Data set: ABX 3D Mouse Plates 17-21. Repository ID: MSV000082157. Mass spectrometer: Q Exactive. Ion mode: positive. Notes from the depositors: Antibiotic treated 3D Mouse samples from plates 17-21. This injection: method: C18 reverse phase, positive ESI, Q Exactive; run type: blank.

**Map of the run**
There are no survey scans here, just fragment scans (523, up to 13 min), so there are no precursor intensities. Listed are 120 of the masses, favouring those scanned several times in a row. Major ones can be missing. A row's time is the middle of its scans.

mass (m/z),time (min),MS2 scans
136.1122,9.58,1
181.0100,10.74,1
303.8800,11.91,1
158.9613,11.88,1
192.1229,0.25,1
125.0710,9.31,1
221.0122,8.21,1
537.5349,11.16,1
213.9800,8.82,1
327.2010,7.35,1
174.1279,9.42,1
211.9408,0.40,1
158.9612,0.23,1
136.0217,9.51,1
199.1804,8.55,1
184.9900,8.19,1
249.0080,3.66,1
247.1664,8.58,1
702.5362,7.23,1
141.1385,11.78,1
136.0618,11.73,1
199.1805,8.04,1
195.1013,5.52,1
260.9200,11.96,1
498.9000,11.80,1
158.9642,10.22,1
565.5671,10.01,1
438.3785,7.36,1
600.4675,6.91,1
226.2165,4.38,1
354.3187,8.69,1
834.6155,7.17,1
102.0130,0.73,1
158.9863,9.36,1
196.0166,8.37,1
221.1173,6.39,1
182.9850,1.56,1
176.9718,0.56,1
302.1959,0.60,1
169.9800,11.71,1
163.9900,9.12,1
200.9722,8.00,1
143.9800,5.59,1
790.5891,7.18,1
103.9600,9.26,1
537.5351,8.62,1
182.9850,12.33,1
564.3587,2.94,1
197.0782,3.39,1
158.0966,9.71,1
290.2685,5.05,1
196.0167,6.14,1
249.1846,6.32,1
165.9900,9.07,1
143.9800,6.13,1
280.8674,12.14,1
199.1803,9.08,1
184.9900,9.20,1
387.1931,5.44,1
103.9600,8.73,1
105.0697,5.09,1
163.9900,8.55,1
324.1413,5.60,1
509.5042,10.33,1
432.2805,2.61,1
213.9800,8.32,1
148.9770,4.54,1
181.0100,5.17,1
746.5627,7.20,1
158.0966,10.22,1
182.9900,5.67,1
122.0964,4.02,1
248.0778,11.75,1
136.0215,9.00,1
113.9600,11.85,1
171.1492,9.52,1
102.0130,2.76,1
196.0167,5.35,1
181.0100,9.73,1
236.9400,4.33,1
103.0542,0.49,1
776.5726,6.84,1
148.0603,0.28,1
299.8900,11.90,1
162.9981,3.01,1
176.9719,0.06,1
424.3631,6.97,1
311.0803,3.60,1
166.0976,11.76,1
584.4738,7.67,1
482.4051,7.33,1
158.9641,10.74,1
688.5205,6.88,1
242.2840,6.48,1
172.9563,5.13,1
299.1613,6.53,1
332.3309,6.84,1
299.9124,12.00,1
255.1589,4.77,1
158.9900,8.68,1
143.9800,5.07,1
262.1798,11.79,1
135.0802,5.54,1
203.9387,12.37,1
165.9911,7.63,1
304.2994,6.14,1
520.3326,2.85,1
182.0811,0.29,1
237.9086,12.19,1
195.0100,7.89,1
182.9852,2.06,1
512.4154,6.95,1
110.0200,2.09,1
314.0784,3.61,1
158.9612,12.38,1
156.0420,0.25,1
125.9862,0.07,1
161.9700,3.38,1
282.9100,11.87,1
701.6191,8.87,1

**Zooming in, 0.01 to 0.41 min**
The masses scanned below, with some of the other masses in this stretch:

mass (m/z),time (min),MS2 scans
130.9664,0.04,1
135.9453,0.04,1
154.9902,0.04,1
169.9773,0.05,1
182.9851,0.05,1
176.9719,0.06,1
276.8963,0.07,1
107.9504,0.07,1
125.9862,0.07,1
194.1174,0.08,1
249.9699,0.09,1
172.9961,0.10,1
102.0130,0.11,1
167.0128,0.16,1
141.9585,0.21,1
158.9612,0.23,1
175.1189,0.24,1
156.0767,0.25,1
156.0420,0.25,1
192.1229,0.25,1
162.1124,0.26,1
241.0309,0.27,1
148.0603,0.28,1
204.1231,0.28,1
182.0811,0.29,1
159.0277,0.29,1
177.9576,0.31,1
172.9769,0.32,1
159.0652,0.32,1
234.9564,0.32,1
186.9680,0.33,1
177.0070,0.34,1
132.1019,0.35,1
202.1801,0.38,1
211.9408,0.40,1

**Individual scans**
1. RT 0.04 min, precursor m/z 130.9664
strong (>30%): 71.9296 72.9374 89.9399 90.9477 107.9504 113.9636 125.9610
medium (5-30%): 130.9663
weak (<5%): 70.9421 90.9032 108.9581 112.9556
Likely inorganic or metal-containing ion.

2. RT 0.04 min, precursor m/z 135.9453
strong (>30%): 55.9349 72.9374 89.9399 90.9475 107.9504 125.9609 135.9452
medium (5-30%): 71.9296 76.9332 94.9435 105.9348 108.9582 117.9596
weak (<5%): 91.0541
Likely inorganic or metal-containing ion.

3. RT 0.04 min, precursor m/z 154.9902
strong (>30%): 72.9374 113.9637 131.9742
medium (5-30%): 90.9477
Likely inorganic or metal-containing ion.

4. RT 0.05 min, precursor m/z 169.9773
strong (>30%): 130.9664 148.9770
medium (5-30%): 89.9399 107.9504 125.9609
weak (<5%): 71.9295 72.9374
Likely inorganic or metal-containing ion.

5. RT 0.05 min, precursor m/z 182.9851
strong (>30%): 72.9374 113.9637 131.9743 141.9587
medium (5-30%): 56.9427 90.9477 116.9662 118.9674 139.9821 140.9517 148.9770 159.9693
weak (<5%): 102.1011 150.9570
Likely inorganic or metal-containing ion.

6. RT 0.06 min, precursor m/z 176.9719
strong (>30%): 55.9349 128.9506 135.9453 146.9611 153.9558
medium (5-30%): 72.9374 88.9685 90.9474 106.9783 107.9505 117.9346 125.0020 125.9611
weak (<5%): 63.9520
Likely inorganic or metal-containing ion.

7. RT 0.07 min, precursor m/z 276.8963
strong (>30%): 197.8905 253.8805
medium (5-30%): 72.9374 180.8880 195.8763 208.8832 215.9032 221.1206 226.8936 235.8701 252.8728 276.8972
Likely inorganic or metal-containing ion.

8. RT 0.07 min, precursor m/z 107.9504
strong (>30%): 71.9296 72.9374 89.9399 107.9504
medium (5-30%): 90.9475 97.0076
Likely inorganic or metal-containing ion.

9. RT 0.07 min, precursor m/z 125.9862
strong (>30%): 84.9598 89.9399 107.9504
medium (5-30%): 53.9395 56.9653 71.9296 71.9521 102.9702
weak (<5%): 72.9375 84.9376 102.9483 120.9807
Likely inorganic or metal-containing ion.

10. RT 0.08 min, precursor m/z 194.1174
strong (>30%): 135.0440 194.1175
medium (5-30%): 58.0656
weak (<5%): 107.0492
Tentatively (4-carboxyphenyl)methyl-trimethylazanium, C[N+](C)(C)Cc1ccc(C(=O)O)cc1 (C11H16NO2, [M]+).
Chance of each structure for C11H16NO2 [M]+: 0.58 (4-carboxyphenyl)methyl-trimethylazanium, C[N+](C)(C)Cc1ccc(C(=O)O)cc1 | 0.06 (3-carboxyphenyl)methyl-trimethylazanium, C[N+](C)(C)Cc1cccc(C(=O)O)c1 | 0.36 other

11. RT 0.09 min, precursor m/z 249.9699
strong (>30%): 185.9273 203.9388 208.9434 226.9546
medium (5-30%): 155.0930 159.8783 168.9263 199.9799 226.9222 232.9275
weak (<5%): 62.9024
Likely inorganic or metal-containing ion.

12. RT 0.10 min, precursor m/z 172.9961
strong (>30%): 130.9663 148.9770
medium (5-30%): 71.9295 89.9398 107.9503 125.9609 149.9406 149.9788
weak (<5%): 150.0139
Likely inorganic or metal-containing ion.

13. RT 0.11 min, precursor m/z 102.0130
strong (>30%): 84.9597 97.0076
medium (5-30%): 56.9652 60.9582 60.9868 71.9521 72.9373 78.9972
Likely inorganic or metal-containing ion.

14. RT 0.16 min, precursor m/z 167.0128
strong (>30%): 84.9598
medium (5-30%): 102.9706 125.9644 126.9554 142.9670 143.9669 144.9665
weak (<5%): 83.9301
Likely inorganic or metal-containing ion.

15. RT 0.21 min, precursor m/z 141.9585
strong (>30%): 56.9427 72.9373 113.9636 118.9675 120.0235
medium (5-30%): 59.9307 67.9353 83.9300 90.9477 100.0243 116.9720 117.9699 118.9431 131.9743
Likely inorganic or metal-containing ion.

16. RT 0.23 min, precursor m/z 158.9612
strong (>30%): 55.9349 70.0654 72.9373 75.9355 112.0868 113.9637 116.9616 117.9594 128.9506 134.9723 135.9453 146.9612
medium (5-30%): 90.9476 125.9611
Likely inorganic or metal-containing ion.

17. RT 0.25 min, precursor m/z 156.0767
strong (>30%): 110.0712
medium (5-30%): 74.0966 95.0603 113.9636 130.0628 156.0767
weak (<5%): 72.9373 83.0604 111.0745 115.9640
[M+H]+ of C6H9N3O2, probably histidine, NC(Cc1c[nH]cn1)C(=O)O.
Chance of each structure for C6H9N3O2 [M+H]+: 0.90 histidine, NC(Cc1c[nH]cn1)C(=O)O | 0.10 other

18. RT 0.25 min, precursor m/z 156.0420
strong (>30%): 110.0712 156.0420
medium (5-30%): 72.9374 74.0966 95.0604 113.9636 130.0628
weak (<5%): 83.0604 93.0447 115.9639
Likely inorganic or metal-containing ion. This scan alone may not settle the call.

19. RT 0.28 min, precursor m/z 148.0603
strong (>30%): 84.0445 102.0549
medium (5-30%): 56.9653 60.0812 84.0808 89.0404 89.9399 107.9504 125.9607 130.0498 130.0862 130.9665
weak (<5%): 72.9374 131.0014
[M+H]+ of C5H9NO4, probably glutamic acid, NC(CCC(=O)O)C(=O)O. This scan alone may not settle the call.
Chance of each structure for C5H9NO4 [M+H]+: 0.89 glutamic acid, NC(CCC(=O)O)C(=O)O | 0.11 other

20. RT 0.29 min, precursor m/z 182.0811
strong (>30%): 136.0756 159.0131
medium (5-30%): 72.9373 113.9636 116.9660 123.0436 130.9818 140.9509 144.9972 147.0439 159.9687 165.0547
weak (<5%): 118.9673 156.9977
Composition C9H12NO3+; not identified further. Much of the strong signal is not assigned to this ion.

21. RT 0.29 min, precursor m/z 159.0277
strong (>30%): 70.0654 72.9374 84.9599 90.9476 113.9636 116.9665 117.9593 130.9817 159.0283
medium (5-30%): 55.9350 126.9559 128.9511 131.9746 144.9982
Likely inorganic or metal-containing ion.

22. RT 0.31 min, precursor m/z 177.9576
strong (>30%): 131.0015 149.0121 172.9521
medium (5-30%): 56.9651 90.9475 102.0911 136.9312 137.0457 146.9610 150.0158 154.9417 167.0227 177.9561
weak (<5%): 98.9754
Likely metal adduct ion.

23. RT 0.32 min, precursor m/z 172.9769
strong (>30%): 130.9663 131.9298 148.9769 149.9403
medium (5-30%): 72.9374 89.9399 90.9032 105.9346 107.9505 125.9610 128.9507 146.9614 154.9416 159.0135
Likely inorganic or metal-containing ion.

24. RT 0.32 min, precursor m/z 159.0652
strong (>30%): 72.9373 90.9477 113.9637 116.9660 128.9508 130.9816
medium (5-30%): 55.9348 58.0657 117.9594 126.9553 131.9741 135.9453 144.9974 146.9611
Likely inorganic or metal-containing ion. This scan alone may not settle the call.

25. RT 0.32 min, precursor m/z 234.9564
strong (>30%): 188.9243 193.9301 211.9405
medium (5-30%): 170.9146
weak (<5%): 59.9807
Likely inorganic or metal-containing ion.

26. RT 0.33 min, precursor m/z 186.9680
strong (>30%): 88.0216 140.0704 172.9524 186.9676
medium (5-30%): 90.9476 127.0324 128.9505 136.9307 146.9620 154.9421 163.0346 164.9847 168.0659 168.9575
Neutral losses: H2O to 168.9575, CH4O to 154.9421.

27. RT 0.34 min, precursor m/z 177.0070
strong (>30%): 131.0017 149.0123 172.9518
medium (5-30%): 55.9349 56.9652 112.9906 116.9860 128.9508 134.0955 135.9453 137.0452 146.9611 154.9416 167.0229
Likely metal adduct ion.

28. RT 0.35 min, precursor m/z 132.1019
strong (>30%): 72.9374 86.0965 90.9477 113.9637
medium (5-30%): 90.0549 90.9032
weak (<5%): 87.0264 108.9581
Composition C6H14NO2+; not identified further. Much of the strong signal is not assigned to this ion.

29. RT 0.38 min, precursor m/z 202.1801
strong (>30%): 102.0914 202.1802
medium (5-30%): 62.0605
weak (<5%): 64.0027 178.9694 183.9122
[M+H]+ of C11H23NO2, probably 4-Hydroxy-1-(2-hydroxyethyl)-2,2,6,6-tetramethylpiperidine, CC1(C)CC(O)CC(C)(C)N1CCO.
Chance of each structure for C11H23NO2 [M+H]+: 0.80 4-Hydroxy-1-(2-hydroxyethyl)-2,2,6,6-tetramethylpiperidine, CC1(C)CC(O)CC(C)(C)N1CCO | 0.03 1-(methoxymethyl)-2,2,6,6-tetramethylpiperidin-4-ol, COCN1C(C)(C)CC(O)CC1(C)C | 0.17 other

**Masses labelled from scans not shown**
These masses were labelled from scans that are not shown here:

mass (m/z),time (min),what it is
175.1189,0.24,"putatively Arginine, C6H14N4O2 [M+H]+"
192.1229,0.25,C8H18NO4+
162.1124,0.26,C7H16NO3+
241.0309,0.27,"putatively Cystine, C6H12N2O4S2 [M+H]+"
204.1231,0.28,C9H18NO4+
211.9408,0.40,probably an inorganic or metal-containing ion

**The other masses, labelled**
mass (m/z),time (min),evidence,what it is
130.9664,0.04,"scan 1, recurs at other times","probably an inorganic or metal-containing ion (perhaps background, or a peak's tail)"
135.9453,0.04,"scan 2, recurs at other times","probably an inorganic or metal-containing ion (perhaps background, or a peak's tail)"
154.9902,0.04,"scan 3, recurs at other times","probably an inorganic or metal-containing ion (perhaps background, or a peak's tail)"
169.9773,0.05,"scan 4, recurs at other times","probably an inorganic or metal-containing ion (perhaps background, or a peak's tail)"
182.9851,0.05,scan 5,probably an inorganic or metal-containing ion
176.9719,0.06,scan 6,probably an inorganic or metal-containing ion
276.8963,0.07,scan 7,probably an inorganic or metal-containing ion
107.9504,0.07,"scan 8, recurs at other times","probably an inorganic or metal-containing ion (perhaps background, or a peak's tail)"
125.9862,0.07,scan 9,probably an inorganic or metal-containing ion
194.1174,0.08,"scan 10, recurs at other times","tentatively (4-carboxyphenyl)methyl-trimethylazanium, C11H16NO2 [M]+, usually a lab contaminant (perhaps background, or a peak's tail)"
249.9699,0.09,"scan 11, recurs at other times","probably an inorganic or metal-containing ion (perhaps background, or a peak's tail)"
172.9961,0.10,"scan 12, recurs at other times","probably an inorganic or metal-containing ion (perhaps background, or a peak's tail)"
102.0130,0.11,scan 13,probably an inorganic or metal-containing ion
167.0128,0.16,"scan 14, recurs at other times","probably an inorganic or metal-containing ion (perhaps background, or a peak's tail)"
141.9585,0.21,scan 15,probably an inorganic or metal-containing ion
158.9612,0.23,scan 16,probably an inorganic or metal-containing ion
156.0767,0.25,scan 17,"likely histidine, C6H9N3O2 [M+H]+"
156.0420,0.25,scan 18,probably an inorganic or metal-containing ion
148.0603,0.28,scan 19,"likely glutamic acid, C5H9NO4 [M+H]+"
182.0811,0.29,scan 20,probably C9H12NO3+ (the spectrum may be mixed)
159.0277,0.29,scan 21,probably an inorganic or metal-containing ion
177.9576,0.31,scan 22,probably a metal adduct ion
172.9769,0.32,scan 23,probably an inorganic or metal-containing ion
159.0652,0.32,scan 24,probably an inorganic or metal-containing ion
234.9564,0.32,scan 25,probably an inorganic or metal-containing ion
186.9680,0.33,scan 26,no label
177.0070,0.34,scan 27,probably a metal adduct ion
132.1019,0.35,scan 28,probably C6H14NO2+ (the spectrum may be mixed)
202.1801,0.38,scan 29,"likely 4-Hydroxy-1-(2-hydroxyethyl)-2,2,6,6-tetramethylpiperidine, C11H23NO2 [M+H]+, usually a lab contaminant"